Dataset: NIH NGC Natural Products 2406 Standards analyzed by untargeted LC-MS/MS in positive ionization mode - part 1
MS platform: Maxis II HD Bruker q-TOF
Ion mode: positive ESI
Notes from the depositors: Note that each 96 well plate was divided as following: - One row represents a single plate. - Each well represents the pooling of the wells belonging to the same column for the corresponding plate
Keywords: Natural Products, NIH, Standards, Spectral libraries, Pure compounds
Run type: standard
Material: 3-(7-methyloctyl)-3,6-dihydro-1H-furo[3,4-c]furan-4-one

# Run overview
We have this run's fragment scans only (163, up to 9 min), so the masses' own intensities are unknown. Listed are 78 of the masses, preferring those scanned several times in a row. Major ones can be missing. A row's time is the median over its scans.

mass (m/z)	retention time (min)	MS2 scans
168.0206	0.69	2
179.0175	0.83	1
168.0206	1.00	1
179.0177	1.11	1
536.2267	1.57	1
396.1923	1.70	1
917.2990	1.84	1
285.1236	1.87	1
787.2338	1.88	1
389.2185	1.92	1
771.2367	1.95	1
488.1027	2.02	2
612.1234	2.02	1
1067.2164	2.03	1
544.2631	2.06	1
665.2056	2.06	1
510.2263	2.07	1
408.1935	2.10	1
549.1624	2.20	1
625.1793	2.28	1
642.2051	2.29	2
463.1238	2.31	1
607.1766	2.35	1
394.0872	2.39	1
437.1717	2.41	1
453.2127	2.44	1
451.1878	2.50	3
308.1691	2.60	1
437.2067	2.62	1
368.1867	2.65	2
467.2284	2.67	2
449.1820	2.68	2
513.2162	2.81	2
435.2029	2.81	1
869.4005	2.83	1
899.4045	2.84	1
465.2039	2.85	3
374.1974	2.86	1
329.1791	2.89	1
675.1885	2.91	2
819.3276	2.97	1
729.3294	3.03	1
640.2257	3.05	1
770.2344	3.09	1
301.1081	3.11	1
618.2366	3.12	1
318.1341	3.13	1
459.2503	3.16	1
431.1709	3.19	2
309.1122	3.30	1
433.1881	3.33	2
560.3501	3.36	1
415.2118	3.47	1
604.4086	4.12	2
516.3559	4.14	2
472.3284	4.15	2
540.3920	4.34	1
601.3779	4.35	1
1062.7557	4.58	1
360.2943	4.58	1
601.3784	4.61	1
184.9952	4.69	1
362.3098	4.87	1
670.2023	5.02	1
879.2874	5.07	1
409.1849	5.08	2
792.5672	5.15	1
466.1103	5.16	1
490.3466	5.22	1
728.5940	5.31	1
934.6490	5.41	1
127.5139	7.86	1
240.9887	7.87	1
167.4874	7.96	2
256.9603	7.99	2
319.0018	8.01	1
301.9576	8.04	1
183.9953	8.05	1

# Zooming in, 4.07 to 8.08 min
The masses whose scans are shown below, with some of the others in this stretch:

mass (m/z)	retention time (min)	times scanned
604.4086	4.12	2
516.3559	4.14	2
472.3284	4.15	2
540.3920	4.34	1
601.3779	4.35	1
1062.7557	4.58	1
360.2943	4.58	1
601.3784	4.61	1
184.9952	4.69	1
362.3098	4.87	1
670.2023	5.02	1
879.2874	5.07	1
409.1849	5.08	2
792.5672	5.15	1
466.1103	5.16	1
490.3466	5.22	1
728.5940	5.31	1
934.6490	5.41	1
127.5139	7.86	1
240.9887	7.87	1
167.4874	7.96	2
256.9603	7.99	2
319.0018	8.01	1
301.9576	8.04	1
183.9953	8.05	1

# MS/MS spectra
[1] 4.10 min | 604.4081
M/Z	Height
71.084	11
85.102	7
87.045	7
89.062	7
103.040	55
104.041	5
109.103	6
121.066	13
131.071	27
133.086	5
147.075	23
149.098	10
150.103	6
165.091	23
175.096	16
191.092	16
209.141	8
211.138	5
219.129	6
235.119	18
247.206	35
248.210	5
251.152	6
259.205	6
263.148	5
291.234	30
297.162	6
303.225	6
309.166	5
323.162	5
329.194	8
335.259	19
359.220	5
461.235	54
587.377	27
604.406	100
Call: Ion formula probably C31H58NO10+. This scan alone may not settle the call. (p = 0.73).
Annotated peaks:
- 71.084: C5H11+
- 85.102: C6H13+
- 87.045: C4H7O2+
- 103.040: C4H7O3+
- 109.103: C8H13+
- 121.066: C8H9O+
- 131.071: C6H11O3+
- 133.086: C6H13O3+
- 149.098: C10H13O+
- 165.091: C10H13O2+
- 175.096: C8H15O4+
- 191.092: C8H15O5+
- 235.119: C10H19O6+
- 247.206: C17H27O+
- 259.205: C18H27O+
- 263.148: C12H23O6+
- 291.234: C19H31O2+
- 297.162: C23H21+
- 309.166: C24H21+
- 323.162: C21H23O3+
- 329.194: C17H29O6+
- 335.259: C21H35O3+
- 461.235: C22H37O10+
- 587.377: C31H55O10+ (loss of NH3)
- 604.406: C31H58NO10+ (precursor)

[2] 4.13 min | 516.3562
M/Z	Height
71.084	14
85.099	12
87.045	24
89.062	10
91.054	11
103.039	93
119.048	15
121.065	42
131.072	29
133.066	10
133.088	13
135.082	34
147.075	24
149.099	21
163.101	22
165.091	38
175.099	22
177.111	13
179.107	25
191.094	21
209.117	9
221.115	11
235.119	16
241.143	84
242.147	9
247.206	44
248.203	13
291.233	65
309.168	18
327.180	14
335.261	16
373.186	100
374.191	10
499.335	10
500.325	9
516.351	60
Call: Ion formula C27H50NO8+; adduct and structure open. (p = 0.98).
Annotated peaks:
- 71.084: C5H11+
- 85.099: C6H13+
- 87.045: C4H7O2+
- 91.054: C7H7+
- 103.039: C4H7O3+
- 119.048: C8H7O+
- 121.065: C8H9O+
- 133.066: C9H9O+
- 135.082: C9H11O+
- 165.091: C10H13O2+
- 179.107: C11H15O2+
- 209.117: C12H17O3+
- 221.115: C13H17O3+
- 235.119: C10H19O6+
- 241.143: C13H21O4+
- 247.206: C17H27O+
- 248.203: C16H26NO+
- 291.233: C19H31O2+
- 327.180: C17H27O6+
- 373.186: C18H29O8+
- 500.325: C26H46NO8+ (loss of CH4)
- 516.351: C27H50NO8+ (precursor)

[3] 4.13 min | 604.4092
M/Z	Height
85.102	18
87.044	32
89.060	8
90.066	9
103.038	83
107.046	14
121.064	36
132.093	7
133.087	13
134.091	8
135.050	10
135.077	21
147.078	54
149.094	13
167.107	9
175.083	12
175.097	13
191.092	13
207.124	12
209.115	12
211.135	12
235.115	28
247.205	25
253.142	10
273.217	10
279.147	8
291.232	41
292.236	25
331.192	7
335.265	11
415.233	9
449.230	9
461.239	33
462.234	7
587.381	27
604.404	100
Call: Ion formula probably C31H58NO10+. This scan alone may not settle the call. (p = 0.80).
Candidates for C31H54O10 [M+NH4]+, with the chance of each:
- CCCCCCCCCc1ccc(OCCOCCOCCOCCOCCOCCOCCOCC(=O)O)cc1: 0.10
- something else: 0.90
Annotated peaks:
- 85.102: C6H13+
- 87.044: C4H7O2+
- 89.060: C4H9O2+
- 103.038: C4H7O3+
- 121.064: C8H9O+
- 133.087: C6H13O3+
- 167.107: C10H15O2+
- 175.097: C8H15O4+
- 191.092: C8H15O5+
- 207.124: C9H19O5+
- 209.115: C12H17O3+
- 235.115: C10H19O6+
- 247.205: C17H27O+
- 253.142: C14H21O4+
- 291.232: C19H31O2+
- 331.192: C20H27O4+
- 415.233: C21H35O8+
- 461.239: C22H37O10+
- 462.234: C21H36NO10+
- 587.381: C31H55O10+ (loss of NH3)
- 604.404: C31H58NO10+ (precursor)

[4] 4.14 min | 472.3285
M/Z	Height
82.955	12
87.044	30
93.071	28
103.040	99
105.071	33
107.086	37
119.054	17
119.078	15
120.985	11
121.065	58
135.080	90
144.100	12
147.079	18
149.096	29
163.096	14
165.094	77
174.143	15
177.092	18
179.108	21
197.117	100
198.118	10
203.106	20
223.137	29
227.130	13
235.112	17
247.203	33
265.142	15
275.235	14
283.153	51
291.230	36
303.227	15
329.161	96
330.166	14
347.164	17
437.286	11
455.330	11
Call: Ion formula C25H46NO7+; adduct and structure open. (p = 0.96).
Annotated peaks:
- 87.044: C4H7O2+
- 93.071: C7H9+
- 103.040: C4H7O3+
- 105.071: C8H9+
- 107.086: C8H11+
- 121.065: C8H9O+
- 135.080: C9H11O+
- 147.079: C10H11O+
- 149.096: C10H13O+
- 163.096: C7H15O4+
- 177.092: C11H13O2+
- 179.108: C11H15O2+
- 197.117: C11H17O3+
- 203.106: C13H15O2+
- 235.112: C17H15O+
- 247.203: C17H27O+
- 275.235: C19H31O+
- 283.153: C15H23O5+
- 291.230: C19H31O2+
- 329.161: C16H25O7+
- 437.286: C25H41O6+ (loss of H2O + NH3)

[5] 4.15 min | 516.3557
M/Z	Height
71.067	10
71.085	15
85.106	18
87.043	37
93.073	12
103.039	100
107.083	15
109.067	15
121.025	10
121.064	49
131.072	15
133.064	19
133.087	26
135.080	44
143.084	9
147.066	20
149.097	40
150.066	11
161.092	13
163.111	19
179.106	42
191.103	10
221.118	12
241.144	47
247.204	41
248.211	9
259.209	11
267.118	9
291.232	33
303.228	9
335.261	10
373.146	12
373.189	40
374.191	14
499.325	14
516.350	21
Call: [M+NH4]+ of C27H46O8; a weak lead is CCCCCCCCCc1ccc(OCCOCCOCCOCCOCCOCC(=O)O)cc1 or something close to it. (p = 0.52).
Candidates for C27H46O8 [M+NH4]+, with the chance of each:
- CCCCCCCCCc1ccc(OCCOCCOCCOCCOCCOCC(=O)O)cc1: 0.42
- CCC(C)CCC(CC)c1ccc(OCCOCCOCCOCCOCCOCC(=O)O)cc1: 0.08
- something else: 0.50
Annotated peaks:
- 71.085: C5H11+
- 87.043: C4H7O2+
- 103.039: C4H7O3+
- 109.067: C7H9O+
- 121.064: C8H9O+
- 131.072: C6H11O3+
- 133.064: C9H9O+
- 135.080: C9H11O+
- 143.084: C11H11+
- 147.066: C6H11O4+
- 149.097: C10H13O+
- 163.111: C11H15O+
- 179.106: C11H15O2+
- 221.118: C13H17O3+
- 241.144: C13H21O4+
- 247.204: C17H27O+
- 291.232: C19H31O2+
- 373.189: C18H29O8+
- 499.325: C27H47O8+ (loss of NH3)
- 516.350: C27H50NO8+ (precursor)

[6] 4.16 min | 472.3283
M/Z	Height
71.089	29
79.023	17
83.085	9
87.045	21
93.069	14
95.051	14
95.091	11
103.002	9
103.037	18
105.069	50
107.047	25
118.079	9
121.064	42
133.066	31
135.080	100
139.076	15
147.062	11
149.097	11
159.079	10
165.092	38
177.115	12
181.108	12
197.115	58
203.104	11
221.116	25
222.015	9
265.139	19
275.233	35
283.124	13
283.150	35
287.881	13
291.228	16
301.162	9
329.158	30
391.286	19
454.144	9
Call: [M+NH4]+ of C25H42O7; a weak lead is CCCCCCCCCc1ccc(OCCOCCOCCOCCOCC(=O)O)cc1 or something close to it. This scan alone may not settle the call. (p = 0.51).
Candidates for C25H42O7 [M+NH4]+, with the chance of each:
- CCCCCCCCCc1ccc(OCCOCCOCCOCCOCC(=O)O)cc1: 0.17
- CCC(C)CCC(CC)c1ccc(OCCOCCOCCOCCOCC(=O)O)cc1: 0.08
- CCCCCCC(C)(C)c1ccc(OCCOCCOCCOCCOCC(=O)O)cc1 (in silico): 0.04
- something else: 0.71
Annotated peaks:
- 83.085: C6H11+
- 87.045: C4H7O2+
- 93.069: C7H9+
- 103.002: C3H3O4+
- 103.037: C4H7O3+
- 105.069: C8H9+
- 121.064: C8H9O+
- 133.066: C9H9O+
- 135.080: C9H11O+
- 139.076: C8H11O2+
- 149.097: C10H13O+
- 159.079: C11H11O+
- 165.092: C10H13O2+
- 181.108: C7H17O5+
- 221.116: C13H17O3+
- 301.162: C15H25O6+
- 329.158: C16H25O7+
- 391.286: C24H39O4+

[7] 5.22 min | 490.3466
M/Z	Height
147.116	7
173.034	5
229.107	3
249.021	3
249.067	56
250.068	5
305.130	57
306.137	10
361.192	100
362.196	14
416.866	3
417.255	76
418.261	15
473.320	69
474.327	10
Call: Ion formula probably C29H49NO3P+. This scan alone may not settle the call. (p = 0.74).
Candidates for C29H45O3P [M+NH4]+, with the chance of each:
- bis(2,4-ditert-butylphenyl) methyl phosphite, COP(Oc1ccc(C(C)(C)C)cc1C(C)(C)C)Oc1ccc(C(C)(C)C)cc1C(C)(C)C: 0.25
- CC(C)(C)c1ccc(OP(C)(=O)Oc2ccc(C(C)(C)C)cc2C(C)(C)C)c(C(C)(C)C)c1: 0.07
- something else: 0.68
Annotated peaks:
- 147.116: C11H15+
- 249.067: C13H14O3P+
- 305.130: C17H22O3P+
- 361.192: C21H30O3P+
- 417.255: C25H38O3P+ (loss of C4H11N)
- 473.320: C29H46O3P+ (loss of NH3)

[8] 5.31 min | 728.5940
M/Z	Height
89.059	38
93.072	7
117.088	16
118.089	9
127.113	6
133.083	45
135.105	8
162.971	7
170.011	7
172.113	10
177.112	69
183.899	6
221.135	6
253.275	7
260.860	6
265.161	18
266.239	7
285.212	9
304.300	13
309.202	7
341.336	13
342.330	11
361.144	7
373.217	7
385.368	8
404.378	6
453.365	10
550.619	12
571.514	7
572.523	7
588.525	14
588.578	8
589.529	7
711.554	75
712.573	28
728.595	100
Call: [M+NH4]+ of C38H78O11; a weak lead is CCCCCCCCCCCCCCCCCCOCCOCCOCCOCCOCCOCCOCCOCCOCCOCCO or something close to it. This scan alone may not settle the call. (p = 0.65).
Annotated peaks:
- 127.113: C8H15O+
- 172.113: C12H14N+
- 265.161: C19H21O+
- 304.300: C21H38N+
- 385.368: C24H49O3+
- 404.378: C23H50NO4+
- 711.554: C38H79O11+ (loss of NH3)
- 728.595: C38H82NO11+ (precursor)

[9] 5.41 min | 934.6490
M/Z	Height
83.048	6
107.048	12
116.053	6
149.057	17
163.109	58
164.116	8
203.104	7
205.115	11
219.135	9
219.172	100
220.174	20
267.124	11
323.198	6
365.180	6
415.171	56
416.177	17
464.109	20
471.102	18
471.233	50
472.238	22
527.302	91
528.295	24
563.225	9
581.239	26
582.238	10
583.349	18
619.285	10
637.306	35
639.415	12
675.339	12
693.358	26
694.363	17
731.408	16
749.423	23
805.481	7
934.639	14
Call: Ion formula probably C56H88NO10+. (p = 0.88).
Annotated peaks:
- 83.048: C5H7O+
- 107.048: C7H7O+
- 219.172: C15H23O+
- 267.124: C14H19O5+
- 323.198: C22H27O2+
- 365.180: C16H29O9+
- 527.302: C31H43O7+
- 528.295: C30H42NO7+
- 581.239: C32H37O10+
- 582.238: C31H36NO10+
- 583.349: C31H51O10+
- 637.306: C36H45O10+
- 639.415: C35H59O10+
- 693.358: C40H53O10+
- 694.363: C39H52NO10+
- 749.423: C44H61O10+
- 805.481: C48H69O10+
- 934.639: C56H88NO10+ (precursor)

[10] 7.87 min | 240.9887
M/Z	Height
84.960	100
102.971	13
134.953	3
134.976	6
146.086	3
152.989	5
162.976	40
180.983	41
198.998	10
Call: Likely inorganic or metal-containing ion. (p = 0.80)

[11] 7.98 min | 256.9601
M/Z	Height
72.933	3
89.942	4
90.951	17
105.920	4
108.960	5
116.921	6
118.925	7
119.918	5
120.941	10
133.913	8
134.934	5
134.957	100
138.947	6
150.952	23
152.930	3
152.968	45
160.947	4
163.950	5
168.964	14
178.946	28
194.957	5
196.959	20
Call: Likely inorganic or metal-containing ion. (p = 0.80)

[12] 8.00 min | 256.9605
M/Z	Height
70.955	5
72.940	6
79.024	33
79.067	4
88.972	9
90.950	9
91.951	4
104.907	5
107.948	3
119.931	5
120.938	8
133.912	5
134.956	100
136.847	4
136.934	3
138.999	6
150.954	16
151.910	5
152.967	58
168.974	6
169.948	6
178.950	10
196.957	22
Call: Likely inorganic or metal-containing ion. (p = 0.80)

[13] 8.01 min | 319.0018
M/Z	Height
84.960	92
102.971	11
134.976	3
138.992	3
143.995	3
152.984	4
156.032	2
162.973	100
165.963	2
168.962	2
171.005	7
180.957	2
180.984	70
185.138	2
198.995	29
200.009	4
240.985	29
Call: Likely inorganic or metal-containing ion. (p = 0.80)

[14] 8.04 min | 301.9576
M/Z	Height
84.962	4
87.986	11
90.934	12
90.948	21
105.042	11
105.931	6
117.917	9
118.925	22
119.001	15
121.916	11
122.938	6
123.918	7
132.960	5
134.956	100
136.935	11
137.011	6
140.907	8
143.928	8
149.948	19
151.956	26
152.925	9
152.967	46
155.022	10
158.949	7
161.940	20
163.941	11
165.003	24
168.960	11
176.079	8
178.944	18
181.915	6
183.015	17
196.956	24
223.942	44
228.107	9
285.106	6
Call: Likely inorganic or metal-containing ion. This scan alone may not settle the call. (p = 0.70)

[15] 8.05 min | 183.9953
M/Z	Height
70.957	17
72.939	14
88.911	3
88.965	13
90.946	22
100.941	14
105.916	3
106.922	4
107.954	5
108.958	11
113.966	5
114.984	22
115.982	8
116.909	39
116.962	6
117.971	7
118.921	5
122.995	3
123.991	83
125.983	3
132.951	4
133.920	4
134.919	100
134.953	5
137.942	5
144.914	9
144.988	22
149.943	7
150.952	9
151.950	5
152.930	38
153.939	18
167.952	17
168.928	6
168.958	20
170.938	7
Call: Likely inorganic or metal-containing ion. (p = 0.80)

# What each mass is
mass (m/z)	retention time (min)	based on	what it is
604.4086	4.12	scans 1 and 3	tentatively C31H58NO10+
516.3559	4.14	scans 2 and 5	tentatively CCCCCCCCCc1ccc(OCCOCCOCCOCCOCCOCC(=O)O)cc1 or an isomer, C27H46O8 [M+NH4]+, usually a lab contaminant
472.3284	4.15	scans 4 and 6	tentatively CCCCCCCCCc1ccc(OCCOCCOCCOCCOCC(=O)O)cc1 or an isomer, C25H42O7 [M+NH4]+, usually a lab contaminant
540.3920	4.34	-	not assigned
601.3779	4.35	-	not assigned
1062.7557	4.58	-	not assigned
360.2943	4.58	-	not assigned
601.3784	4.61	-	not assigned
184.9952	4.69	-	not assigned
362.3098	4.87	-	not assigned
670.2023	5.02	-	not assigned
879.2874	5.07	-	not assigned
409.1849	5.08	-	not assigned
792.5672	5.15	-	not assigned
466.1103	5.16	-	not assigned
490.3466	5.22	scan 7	tentatively C29H49NO3P+
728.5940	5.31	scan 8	tentatively CCCCCCCCCCCCCCCCCCOCCOCCOCCOCCOCCOCCOCCOCCOCCOCCO or an isomer, C38H78O11 [M+NH4]+, usually a lab contaminant
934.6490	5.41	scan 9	tentatively C56H88NO10+
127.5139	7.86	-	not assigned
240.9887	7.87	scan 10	probably an inorganic or metal-containing ion
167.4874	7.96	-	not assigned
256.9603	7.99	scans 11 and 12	probably an inorganic or metal-containing ion
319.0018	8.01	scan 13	probably an inorganic or metal-containing ion
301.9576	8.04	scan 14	probably an inorganic or metal-containing ion
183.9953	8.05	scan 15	probably an inorganic or metal-containing ion